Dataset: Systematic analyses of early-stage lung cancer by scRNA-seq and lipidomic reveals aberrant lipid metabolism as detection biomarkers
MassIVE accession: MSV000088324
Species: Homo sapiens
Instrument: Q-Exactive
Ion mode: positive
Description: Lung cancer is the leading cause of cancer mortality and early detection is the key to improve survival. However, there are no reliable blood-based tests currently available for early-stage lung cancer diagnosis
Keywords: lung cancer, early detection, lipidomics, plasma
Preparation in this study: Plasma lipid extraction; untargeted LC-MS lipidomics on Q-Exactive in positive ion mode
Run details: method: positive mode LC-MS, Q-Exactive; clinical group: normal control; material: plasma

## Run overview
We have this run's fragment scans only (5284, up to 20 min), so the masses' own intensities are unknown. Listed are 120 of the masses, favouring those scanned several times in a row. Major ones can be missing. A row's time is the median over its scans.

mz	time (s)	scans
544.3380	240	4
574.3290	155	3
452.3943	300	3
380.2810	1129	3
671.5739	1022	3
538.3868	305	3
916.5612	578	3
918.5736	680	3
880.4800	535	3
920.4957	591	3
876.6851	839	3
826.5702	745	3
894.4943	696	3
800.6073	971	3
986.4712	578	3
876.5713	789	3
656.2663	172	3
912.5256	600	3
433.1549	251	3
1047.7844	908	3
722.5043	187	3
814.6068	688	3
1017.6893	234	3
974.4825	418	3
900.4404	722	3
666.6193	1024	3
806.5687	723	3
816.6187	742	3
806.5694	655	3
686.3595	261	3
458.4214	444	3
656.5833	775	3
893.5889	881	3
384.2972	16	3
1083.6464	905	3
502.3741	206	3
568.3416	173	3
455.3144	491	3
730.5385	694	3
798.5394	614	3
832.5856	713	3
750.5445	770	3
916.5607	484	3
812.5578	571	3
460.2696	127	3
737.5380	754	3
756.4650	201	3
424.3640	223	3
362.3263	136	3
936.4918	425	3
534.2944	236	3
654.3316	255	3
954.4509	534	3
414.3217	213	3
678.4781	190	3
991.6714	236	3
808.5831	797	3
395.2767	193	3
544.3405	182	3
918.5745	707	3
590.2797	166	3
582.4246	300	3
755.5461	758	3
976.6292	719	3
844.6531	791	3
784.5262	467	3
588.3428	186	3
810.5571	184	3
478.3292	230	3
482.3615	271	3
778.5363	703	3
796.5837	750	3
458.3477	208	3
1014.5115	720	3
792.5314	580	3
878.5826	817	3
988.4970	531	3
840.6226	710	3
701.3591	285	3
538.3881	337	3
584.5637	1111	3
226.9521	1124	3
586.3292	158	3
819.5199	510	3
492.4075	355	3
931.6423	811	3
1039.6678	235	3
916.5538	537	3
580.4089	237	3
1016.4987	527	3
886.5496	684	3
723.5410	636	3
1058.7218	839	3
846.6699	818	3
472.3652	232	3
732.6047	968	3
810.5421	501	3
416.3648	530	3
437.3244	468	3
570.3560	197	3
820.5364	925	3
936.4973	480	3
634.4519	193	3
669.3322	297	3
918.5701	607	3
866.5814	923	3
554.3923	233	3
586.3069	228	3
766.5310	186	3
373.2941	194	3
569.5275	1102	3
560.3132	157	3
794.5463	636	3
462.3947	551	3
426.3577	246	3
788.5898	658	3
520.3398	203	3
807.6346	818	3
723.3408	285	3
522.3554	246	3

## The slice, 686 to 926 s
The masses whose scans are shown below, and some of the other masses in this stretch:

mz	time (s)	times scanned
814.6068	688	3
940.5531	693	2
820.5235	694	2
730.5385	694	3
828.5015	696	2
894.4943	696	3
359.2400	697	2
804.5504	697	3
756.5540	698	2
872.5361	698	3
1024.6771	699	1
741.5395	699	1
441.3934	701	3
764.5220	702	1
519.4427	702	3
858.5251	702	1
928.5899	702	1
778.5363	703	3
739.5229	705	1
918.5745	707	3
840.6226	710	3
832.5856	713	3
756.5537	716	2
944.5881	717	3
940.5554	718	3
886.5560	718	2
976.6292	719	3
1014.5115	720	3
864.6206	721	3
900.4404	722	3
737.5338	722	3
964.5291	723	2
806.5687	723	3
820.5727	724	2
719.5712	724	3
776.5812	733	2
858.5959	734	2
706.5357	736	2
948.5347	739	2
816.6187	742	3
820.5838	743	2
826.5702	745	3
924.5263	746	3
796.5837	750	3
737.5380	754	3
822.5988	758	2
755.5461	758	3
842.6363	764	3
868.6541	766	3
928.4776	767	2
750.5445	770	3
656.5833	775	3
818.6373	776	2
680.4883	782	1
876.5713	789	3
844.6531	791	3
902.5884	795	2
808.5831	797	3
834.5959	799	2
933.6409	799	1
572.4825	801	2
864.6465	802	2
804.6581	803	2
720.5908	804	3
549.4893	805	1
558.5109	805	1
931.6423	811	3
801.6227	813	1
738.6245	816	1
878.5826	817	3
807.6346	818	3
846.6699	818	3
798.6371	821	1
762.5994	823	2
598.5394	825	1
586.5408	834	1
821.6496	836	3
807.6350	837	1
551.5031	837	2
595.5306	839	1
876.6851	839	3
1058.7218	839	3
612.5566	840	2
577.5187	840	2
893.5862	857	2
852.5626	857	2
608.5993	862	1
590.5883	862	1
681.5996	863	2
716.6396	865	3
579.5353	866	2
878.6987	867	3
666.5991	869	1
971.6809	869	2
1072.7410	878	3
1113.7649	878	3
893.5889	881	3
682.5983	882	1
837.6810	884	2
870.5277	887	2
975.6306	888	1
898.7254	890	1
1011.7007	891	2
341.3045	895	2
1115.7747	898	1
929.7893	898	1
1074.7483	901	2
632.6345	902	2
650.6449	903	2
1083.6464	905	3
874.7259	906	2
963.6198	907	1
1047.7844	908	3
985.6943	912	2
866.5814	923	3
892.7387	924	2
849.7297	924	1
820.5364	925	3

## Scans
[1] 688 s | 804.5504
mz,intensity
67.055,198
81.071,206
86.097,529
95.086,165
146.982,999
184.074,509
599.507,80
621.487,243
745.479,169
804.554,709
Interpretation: Tentative composition C44H80NNaO8P+. Likely class: Glycerophospholipids.
Peaks:
m/z 67.055 C5H7+
m/z 81.071 C6H9+
m/z 86.097 C5H12N+
m/z 95.086 C7H11+
m/z 146.982 C2H5NaO4P+
m/z 745.479 C41H71NaO8P+ (loss of C3H9N)
m/z 804.554 C44H80NNaO8P+ precursor

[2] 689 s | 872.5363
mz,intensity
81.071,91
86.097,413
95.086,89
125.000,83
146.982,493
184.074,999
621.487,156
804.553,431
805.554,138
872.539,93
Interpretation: By mass alone: 95.086 C7H11+, 86.097 C5H12N+, 81.071 C6H9+. No formula scored well. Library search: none.

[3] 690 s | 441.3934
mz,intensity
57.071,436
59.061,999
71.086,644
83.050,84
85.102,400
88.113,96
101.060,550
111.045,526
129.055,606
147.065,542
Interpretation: Ion C27H53O4+, likely [M+H]+ of C27H52O4; structure open. Likely class: Fatty Acyls.
Candidates for C27H52O4 [M+H]+, with the chance of each:
14% CCCCCCCCCCCCCOC(=O)CCCCC(=O)OCCCCCCCC (in silico)
86% not listed
Peaks:
m/z 57.071 C4H9+
m/z 71.086 C5H11+
m/z 83.050 C5H7O+
m/z 85.102 C6H13+
m/z 101.060 C5H9O2+
m/z 111.045 C6H7O2+
m/z 129.055 C6H9O3+
m/z 147.065 C6H11O4+

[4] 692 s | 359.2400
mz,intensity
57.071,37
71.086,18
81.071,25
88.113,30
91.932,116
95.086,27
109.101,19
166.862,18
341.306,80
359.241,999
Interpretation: Composition C17H36NaO6+; not identified further. This ion alone may not settle the call.

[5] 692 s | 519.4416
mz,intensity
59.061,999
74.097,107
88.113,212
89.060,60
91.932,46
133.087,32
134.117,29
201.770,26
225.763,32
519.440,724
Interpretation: Composition C31H60NaO4+; not identified further. This ion alone may not settle the call. Some main peaks are unassigned, so the spectrum may be mixed.

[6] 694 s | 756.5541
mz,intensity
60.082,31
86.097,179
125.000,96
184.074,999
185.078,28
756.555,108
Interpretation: Fragments are those of a phosphatidylcholine. Mass fits PC 34:3, C42H78NO8P, as [M+H]+. Sum composition; the individual chains are not resolved.
Peaks:
m/z 86.097 C5H12N+
m/z 125.000 C2H6O4P+
m/z 756.555 C42H79NO8P+ precursor

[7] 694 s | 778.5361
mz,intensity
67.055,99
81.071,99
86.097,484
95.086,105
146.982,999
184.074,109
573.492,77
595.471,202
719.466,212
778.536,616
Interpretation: Elutes with scan 6, and the two masses fit one molecule, C42H78NO8P, as [M+H]+ there and [M+Na]+ here. The ion is then C42H78NNaO8P+.
Peaks:
m/z 67.055 C5H7+
m/z 81.071 C6H9+
m/z 86.097 C5H12N+
m/z 95.086 C7H11+
m/z 146.982 C2H5NaO4P+
m/z 719.466 C39H69NaO8P+ (loss of C3H9N)
m/z 778.536 C42H78NNaO8P+ precursor

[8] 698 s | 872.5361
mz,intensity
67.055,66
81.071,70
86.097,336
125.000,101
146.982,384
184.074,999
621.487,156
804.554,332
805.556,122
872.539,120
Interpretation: By mass alone: 86.097 C5H12N+, 81.071 C6H9+, 67.055 C5H7+. No formula scored well. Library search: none.

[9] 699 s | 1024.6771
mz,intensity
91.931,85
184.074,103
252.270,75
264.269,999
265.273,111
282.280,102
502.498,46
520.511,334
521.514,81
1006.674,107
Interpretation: Ion C52H98NO18+, likely [M+H]+ of C52H97NO18; structure open. Likely class: Sphingolipids.
Peaks:
m/z 252.270 C17H34N+
m/z 264.269 C18H34N+
m/z 282.280 C18H36NO+
m/z 502.498 C34H64NO+
m/z 1006.674 C52H96NO17+ (loss of H2O)

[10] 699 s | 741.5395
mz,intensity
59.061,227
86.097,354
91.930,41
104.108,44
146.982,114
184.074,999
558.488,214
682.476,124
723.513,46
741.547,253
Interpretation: By mass alone: 86.097 C5H12N+, 59.061 C2H7N2+. No formula scored well. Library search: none.

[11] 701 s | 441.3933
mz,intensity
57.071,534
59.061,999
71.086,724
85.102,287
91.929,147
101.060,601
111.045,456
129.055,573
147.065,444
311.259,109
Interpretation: Ion C27H53O4+, likely [M+H]+ of C27H52O4; structure open. Likely class: Fatty Acyls.
Candidates for C27H52O4 [M+H]+, with the chance of each:
14% CCCCCCCCCCCCCOC(=O)CCCCC(=O)OCCCCCCCC (in silico)
86% not listed
Peaks:
m/z 57.071 C4H9+
m/z 71.086 C5H11+
m/z 85.102 C6H13+
m/z 101.060 C5H9O2+
m/z 111.045 C6H7O2+
m/z 129.055 C6H9O3+
m/z 147.065 C6H11O4+
m/z 311.259 C19H35O3+

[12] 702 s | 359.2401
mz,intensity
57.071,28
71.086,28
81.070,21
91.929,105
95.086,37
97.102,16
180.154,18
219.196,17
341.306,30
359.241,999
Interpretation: Composition C17H36NaO6+; not identified further. This ion alone may not settle the call.

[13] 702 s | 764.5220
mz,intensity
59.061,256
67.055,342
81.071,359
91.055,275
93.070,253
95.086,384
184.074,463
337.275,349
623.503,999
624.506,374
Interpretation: Composition C43H75NO8P+; not identified further. Likely class: Glycerophospholipids.
Peaks:
m/z 67.055 C5H7+
m/z 81.071 C6H9+
m/z 91.055 C7H7+
m/z 93.070 C7H9+
m/z 95.086 C7H11+
m/z 337.275 C21H37O3+

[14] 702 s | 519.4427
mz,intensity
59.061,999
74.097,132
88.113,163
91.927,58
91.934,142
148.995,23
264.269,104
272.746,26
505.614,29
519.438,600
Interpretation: Tentative composition C31H60NaO4+. This ion alone may not settle the call. Some main peaks are unassigned, so the spectrum may be mixed.

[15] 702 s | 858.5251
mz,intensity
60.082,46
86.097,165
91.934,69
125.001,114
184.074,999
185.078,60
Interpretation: Tentative composition C46H78NNaO10P+. This ion alone may not settle the call.
Peaks:
m/z 60.082 C3H10N+
m/z 86.097 C5H12N+

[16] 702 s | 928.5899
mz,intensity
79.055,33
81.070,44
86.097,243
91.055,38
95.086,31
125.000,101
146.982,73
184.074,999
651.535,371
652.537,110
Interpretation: Tentative composition C49H87NO13P+. A better scan would help confirm this.
Peaks:
m/z 81.070 C6H9+
m/z 125.000 C2H6O4P+

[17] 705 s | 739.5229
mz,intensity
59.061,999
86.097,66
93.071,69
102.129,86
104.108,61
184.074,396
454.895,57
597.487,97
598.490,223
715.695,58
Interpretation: By mass alone: 104.108 C5H14NO+, 102.129 C6H16N+, 93.071 C7H9+, 86.097 C5H12N+, 59.061 C2H7N2+. No formula scored well. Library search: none.

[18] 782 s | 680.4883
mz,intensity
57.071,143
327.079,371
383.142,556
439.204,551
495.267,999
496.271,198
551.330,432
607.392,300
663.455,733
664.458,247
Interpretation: By mass alone: 57.071 C4H9+. Ranked ion formulas (unconfirmed): C42H66NO6+ 0.28. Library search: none.

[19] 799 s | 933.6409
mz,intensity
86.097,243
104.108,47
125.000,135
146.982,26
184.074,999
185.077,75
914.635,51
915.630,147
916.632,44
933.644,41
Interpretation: Losses from the precursor: H2O to 915.630. By mass alone: 86.097 C5H12N+. No formula scored well. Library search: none.

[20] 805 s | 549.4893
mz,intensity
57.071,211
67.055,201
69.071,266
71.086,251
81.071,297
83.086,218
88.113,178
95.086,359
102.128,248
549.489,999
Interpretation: Composition C35H65O4+; not identified further. Likely class: Glycerolipids.
Peaks:
m/z 57.071 C4H9+
m/z 67.055 C5H7+
m/z 69.071 C5H9+
m/z 71.086 C5H11+
m/z 81.071 C6H9+
m/z 83.086 C6H11+
m/z 95.086 C7H11+
m/z 549.489 C35H65O4+ precursor

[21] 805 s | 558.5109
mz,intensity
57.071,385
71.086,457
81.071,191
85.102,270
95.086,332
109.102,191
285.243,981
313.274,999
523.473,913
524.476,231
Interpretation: Fragments are those of a diacylglycerol. Mass fits DG 14:0_16:0, C33H64O5, as [M+NH4]+.
Peaks:
m/z 57.071 C4H9+
m/z 71.086 C5H11+
m/z 81.071 C6H9+
m/z 85.102 C6H13+
m/z 95.086 C7H11+
m/z 109.102 C8H13+
m/z 285.243 C17H33O3+
m/z 313.274 C19H37O3+
m/z 523.473 C33H63O4+ (loss of H2O + NH3)

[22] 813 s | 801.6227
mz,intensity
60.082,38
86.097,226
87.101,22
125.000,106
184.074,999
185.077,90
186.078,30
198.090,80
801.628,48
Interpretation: Tentative composition C45H87NO8P+.

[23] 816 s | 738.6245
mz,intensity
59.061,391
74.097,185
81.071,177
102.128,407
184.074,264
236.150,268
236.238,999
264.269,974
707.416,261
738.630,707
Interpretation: Lipid: DGTS 34:1 (C44H83NO7, [M+H]+).
Peaks:
m/z 74.097 C4H12N+
m/z 81.071 C6H9+
m/z 102.128 C6H16N+
m/z 236.150 C10H22NO5+
m/z 236.238 C16H30N+
m/z 264.269 C18H34N+
m/z 738.630 C44H84NO7+ precursor

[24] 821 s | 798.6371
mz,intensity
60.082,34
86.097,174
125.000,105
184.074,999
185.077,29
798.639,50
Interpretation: Level 3: PC O-38:3 | C46H88NO7P | [M+H]+.
Peaks:
m/z 86.097 C5H12N+
m/z 125.000 C2H6O4P+
m/z 798.639 C46H89NO7P+ precursor

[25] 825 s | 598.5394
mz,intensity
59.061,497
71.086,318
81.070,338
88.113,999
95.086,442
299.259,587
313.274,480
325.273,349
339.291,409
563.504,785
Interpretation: Composition C36H72NO5+; not identified further. Likely class: Glycerolipids.
Peaks:
m/z 71.086 C5H11+
m/z 81.070 C6H9+
m/z 95.086 C7H11+
m/z 299.259 C18H35O3+
m/z 313.274 C19H37O3+
m/z 325.273 C20H37O3+
m/z 339.291 C21H39O3+
m/z 563.504 C36H67O4+ (loss of H2O + NH3)

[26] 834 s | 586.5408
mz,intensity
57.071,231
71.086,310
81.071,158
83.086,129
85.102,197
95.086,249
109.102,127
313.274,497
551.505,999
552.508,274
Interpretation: Lipid: DG 16:0_16:0 (C35H68O5, [M+NH4]+).
Peaks:
m/z 57.071 C4H9+
m/z 71.086 C5H11+
m/z 81.071 C6H9+
m/z 83.086 C6H11+
m/z 85.102 C6H13+
m/z 95.086 C7H11+
m/z 109.102 C8H13+
m/z 313.274 C19H37O3+
m/z 551.505 C35H67O4+ (loss of H2O + NH3)

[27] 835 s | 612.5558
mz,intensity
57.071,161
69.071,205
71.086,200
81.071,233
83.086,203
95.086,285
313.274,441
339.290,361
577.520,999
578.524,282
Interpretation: Fragments are those of a diacylglycerol. Mass fits DG 16:0_18:1, C37H70O5, as [M+NH4]+.
Peaks:
m/z 57.071 C4H9+
m/z 69.071 C5H9+
m/z 71.086 C5H11+
m/z 81.071 C6H9+
m/z 83.086 C6H11+
m/z 95.086 C7H11+
m/z 313.274 C19H37O3+
m/z 339.290 C21H39O3+
m/z 577.520 C37H69O4+ (loss of H2O + NH3)

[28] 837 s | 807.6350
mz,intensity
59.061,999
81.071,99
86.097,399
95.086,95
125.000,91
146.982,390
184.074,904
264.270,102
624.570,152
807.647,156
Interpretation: Tentative composition C45H89N2NaO6P+.
Peaks:
m/z 59.061 C2H7N2+
m/z 81.071 C6H9+
m/z 86.097 C5H12N+
m/z 95.086 C7H11+
m/z 807.647 C45H89N2NaO6P+ precursor

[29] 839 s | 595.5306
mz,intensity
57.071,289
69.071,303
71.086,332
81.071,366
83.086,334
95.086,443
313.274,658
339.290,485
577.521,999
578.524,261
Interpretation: Elutes with scan 27, and together they fit one molecule, C37H70O5, as [M+NH4]+ there and [M+H]+ here. So this ion is probably C37H71O5+.
Peaks:
m/z 57.071 C4H9+
m/z 69.071 C5H9+
m/z 71.086 C5H11+
m/z 81.071 C6H9+
m/z 83.086 C6H11+
m/z 95.086 C7H11+
m/z 313.274 C19H37O3+
m/z 339.290 C21H39O3+
m/z 577.521 C37H69O4+ (loss of H2O)

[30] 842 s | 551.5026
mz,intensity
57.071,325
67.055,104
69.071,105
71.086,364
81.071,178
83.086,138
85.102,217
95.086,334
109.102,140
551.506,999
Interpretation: Appears at about the same time as scan 26, and together they fit one molecule, C35H68O5, as [M+NH4]+ there and [M+H-H2O]+ here. That would make the ion C35H67O4+.
Peaks:
m/z 57.071 C4H9+
m/z 67.055 C5H7+
m/z 69.071 C5H9+
m/z 71.086 C5H11+
m/z 81.071 C6H9+
m/z 83.086 C6H11+
m/z 85.102 C6H13+
m/z 95.086 C7H11+
m/z 109.102 C8H13+
m/z 551.506 C35H67O4+ precursor

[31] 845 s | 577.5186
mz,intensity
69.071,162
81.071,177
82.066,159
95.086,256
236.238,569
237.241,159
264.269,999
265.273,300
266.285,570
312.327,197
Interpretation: Elutes with scan 27, and the two masses fit one molecule, C37H70O5, as [M+NH4]+ there and [M+H-H2O]+ here. The ion is then C37H69O4+.

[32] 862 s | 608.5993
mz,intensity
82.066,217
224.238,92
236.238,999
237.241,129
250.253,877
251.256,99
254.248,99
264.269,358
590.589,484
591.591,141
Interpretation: Lipid: Cer 39:1;O2 (C39H77NO3, [M+H]+). Only the total of carbons and double bonds is known.
Peaks:
m/z 82.066 C5H8N+
m/z 224.238 C15H30N+
m/z 236.238 C16H30N+
m/z 250.253 C17H32N+
m/z 254.248 C16H32NO+
m/z 264.269 C18H34N+
m/z 590.589 C39H76NO2+ (loss of H2O)

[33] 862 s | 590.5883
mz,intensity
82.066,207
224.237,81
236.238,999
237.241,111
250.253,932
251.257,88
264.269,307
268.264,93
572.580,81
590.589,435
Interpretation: Elutes with scan 32, and the two masses fit one molecule, C39H77NO3, as [M+H]+ there and [M+H-H2O]+ here. That would make the ion C39H76NO2+.
Peaks:
m/z 82.066 C5H8N+
m/z 224.237 C15H30N+
m/z 236.238 C16H30N+
m/z 250.253 C17H32N+
m/z 264.269 C18H34N+
m/z 268.264 C17H34NO+
m/z 572.580 C39H74NO+ (loss of H2O)
m/z 590.589 C39H76NO2+ precursor

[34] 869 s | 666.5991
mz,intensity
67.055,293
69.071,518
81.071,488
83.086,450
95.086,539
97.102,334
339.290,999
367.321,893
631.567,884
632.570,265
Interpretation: Ion C41H80NO5+, likely [M+NH4]+ of C41H76O5; structure open. Likely class: Glycerolipids.
Peaks:
m/z 67.055 C5H7+
m/z 69.071 C5H9+
m/z 81.071 C6H9+
m/z 83.086 C6H11+
m/z 95.086 C7H11+
m/z 97.102 C7H13+
m/z 339.290 C21H39O3+
m/z 367.321 C23H43O3+
m/z 631.567 C41H75O4+ (loss of H2O + NH3)

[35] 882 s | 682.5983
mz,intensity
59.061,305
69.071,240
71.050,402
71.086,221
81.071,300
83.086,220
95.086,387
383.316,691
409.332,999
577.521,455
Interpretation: [M+NH4]+ of TG 38:1, C41H76O6 (rule-based lipid annotation).
Peaks:
m/z 69.071 C5H9+
m/z 71.050 C4H7O+
m/z 71.086 C5H11+
m/z 81.071 C6H9+
m/z 83.086 C6H11+
m/z 95.086 C7H11+
m/z 383.316 C23H43O4+
m/z 409.332 C25H45O4+
m/z 577.521 C37H69O4+

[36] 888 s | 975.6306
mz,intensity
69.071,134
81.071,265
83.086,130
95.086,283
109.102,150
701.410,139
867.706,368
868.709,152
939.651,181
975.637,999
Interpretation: By mass alone: 109.102 C8H13+, 95.086 C7H11+, 83.086 C6H11+, 81.071 C6H9+, 69.071 C5H9+. No formula scored well. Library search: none.

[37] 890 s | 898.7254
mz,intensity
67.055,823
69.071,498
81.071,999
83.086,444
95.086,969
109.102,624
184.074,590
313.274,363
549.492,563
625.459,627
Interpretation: Lipid: PC 44:2 (C52H100NO8P, [M+H]+). Only the total of carbons and double bonds is known.
Peaks:
m/z 67.055 C5H7+
m/z 69.071 C5H9+
m/z 81.071 C6H9+
m/z 83.086 C6H11+
m/z 95.086 C7H11+
m/z 109.102 C8H13+
m/z 313.274 C19H37O3+
m/z 549.492 C35H65O4+

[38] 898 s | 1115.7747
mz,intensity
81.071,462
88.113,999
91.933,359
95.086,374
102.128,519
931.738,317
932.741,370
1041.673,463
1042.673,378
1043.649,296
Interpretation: By mass alone: 102.128 C6H16N+, 95.086 C7H11+, 88.113 C5H14N+, 81.071 C6H9+. No formula scored well. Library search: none.

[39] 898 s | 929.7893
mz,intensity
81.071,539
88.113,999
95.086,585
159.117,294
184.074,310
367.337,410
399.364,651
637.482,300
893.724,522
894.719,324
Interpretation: By mass alone: 95.086 C7H11+, 88.113 C5H14N+, 81.071 C6H9+. No formula scored well. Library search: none.

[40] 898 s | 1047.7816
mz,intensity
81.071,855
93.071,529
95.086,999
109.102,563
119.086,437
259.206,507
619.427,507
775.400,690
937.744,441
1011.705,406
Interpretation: By mass alone: 119.086 C9H11+, 109.102 C8H13+, 95.086 C7H11+, 93.071 C7H9+, 81.071 C6H9+. No formula scored well. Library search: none.

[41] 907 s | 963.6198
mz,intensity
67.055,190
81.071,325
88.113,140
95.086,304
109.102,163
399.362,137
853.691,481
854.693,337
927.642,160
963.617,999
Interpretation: By mass alone: 109.102 C8H13+, 95.086 C7H11+, 88.113 C5H14N+, 81.071 C6H9+, 67.055 C5H7+. No formula scored well. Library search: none.

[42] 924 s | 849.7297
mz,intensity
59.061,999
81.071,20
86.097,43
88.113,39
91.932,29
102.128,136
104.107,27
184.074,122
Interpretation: By mass alone: 102.128 C6H16N+, 59.061 C2H7N2+. No formula scored well. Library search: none.

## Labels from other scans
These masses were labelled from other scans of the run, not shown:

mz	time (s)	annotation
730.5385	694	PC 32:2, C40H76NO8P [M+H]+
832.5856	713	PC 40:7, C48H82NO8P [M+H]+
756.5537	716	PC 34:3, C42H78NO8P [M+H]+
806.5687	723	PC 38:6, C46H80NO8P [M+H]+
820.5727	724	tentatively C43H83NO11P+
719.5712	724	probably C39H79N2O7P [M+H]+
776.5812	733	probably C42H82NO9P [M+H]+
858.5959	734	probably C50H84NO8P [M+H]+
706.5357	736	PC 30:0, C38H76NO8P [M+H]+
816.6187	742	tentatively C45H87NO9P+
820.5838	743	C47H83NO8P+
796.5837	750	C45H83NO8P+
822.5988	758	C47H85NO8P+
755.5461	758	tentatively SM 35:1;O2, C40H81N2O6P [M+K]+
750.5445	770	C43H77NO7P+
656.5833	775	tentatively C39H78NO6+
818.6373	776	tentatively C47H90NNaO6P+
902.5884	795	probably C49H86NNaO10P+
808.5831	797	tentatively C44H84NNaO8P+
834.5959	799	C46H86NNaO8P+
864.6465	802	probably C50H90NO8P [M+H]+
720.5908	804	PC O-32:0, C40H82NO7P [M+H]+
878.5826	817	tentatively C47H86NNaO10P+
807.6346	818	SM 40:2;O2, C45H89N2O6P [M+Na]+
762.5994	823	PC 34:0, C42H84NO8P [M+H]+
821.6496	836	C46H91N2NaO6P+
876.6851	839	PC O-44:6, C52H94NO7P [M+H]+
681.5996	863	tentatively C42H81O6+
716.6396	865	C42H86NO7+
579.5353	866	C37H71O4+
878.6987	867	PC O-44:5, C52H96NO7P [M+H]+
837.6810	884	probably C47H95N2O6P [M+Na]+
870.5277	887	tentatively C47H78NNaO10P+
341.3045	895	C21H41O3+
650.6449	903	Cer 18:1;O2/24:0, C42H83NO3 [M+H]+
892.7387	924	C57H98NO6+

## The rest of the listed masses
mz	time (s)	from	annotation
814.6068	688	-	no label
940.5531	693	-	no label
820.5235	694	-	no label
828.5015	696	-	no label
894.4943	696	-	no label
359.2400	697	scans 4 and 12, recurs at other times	probably C17H36NaO6+ (perhaps background, or a peak's tail)
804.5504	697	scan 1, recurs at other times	tentatively C44H80NNaO8P+ (perhaps background, or a peak's tail)
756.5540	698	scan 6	PC 34:3, C42H78NO8P [M+H]+
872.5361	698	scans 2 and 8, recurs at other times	no label (perhaps background, or a peak's tail)
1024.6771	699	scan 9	probably C52H97NO18 [M+H]+
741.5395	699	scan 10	no label
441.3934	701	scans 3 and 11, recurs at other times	probably C27H52O4 [M+H]+ (perhaps background, or a peak's tail)
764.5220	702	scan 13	C43H75NO8P+
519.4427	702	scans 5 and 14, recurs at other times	probably C31H60NaO4+ (the spectrum may be mixed) (perhaps background, or a peak's tail)
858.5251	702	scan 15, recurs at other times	tentatively C46H78NNaO10P+ (perhaps background, or a peak's tail)
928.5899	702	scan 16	tentatively C49H87NO13P+
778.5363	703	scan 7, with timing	probably [M+Na]+ of the molecule that gives 756.5540 (PC 34:3)
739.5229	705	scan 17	no label
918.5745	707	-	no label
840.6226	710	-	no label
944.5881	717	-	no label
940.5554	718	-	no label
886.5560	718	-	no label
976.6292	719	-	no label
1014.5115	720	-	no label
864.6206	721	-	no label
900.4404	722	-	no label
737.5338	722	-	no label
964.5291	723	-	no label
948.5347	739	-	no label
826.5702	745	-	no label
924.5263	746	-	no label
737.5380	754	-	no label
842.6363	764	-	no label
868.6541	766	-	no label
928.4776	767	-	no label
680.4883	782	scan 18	no label
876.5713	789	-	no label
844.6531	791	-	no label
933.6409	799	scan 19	no label
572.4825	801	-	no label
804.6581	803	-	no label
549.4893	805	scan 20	C35H65O4+
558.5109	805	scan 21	DG 14:0_16:0, C33H64O5 [M+NH4]+
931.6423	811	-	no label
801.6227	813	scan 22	perhaps an isotope peak of C45H87NO8P+
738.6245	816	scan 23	DGTS 34:1, C44H83NO7 [M+H]+
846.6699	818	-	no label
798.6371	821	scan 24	PC O-38:3, C46H88NO7P [M+H]+
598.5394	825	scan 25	C36H72NO5+
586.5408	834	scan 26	DG 16:0_16:0, C35H68O5 [M+NH4]+
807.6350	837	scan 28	tentatively C45H89N2NaO6P+
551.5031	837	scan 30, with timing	probably [M+H-H2O]+ of the molecule that gives 586.5408 (DG 16:0_16:0)
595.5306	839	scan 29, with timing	probably [M+H]+ of the molecule that gives 612.5566 (DG 16:0_18:1)
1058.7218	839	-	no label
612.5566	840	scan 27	DG 16:0_18:1, C37H70O5 [M+NH4]+
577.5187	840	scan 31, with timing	probably [M+H-H2O]+ of the molecule that gives 612.5566 (DG 16:0_18:1)
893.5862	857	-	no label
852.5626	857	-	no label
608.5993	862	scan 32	Cer 39:1;O2, C39H77NO3 [M+H]+
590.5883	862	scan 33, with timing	probably [M+H-H2O]+ of the molecule that gives 608.5993 (Cer 39:1;O2)
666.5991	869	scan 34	probably C41H76O5 [M+NH4]+
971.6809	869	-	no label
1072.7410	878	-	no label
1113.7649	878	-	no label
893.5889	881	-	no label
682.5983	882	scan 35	TG 38:1, C41H76O6 [M+NH4]+
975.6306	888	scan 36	no label
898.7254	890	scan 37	PC 44:2, C52H100NO8P [M+H]+
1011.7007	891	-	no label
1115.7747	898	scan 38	no label
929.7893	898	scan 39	no label
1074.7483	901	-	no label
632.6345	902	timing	probably [M+H-H2O]+ of the molecule that gives 650.6449 (Cer 18:1;O2/24:0)
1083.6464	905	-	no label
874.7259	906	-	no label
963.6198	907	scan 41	no label
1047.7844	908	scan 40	no label
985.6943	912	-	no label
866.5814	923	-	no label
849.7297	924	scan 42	no label
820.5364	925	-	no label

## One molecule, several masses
- At 698 s, 2 masses probably come from one molecule, PC 34:3 (C42H78NO8P): 756.5540 [M+H]+ and 778.5363 [M+Na]+.
- At 834 s, 2 masses probably come from one molecule, DG 16:0_16:0 (C35H68O5): 586.5408 [M+NH4]+ and 551.5031 [M+H-H2O]+.
- At 840 s, 3 masses probably come from one molecule, DG 16:0_18:1 (C37H70O5): 612.5566 [M+NH4]+, 595.5306 [M+H]+ and 577.5187 [M+H-H2O]+.
- At 862 s, 2 masses probably come from one molecule, Cer 39:1;O2 (C39H77NO3): 608.5993 [M+H]+ and 590.5883 [M+H-H2O]+.
- At 903 s, 2 masses probably come from one molecule, Cer 18:1;O2/24:0 (C42H83NO3): 650.6449 [M+H]+ and 632.6345 [M+H-H2O]+.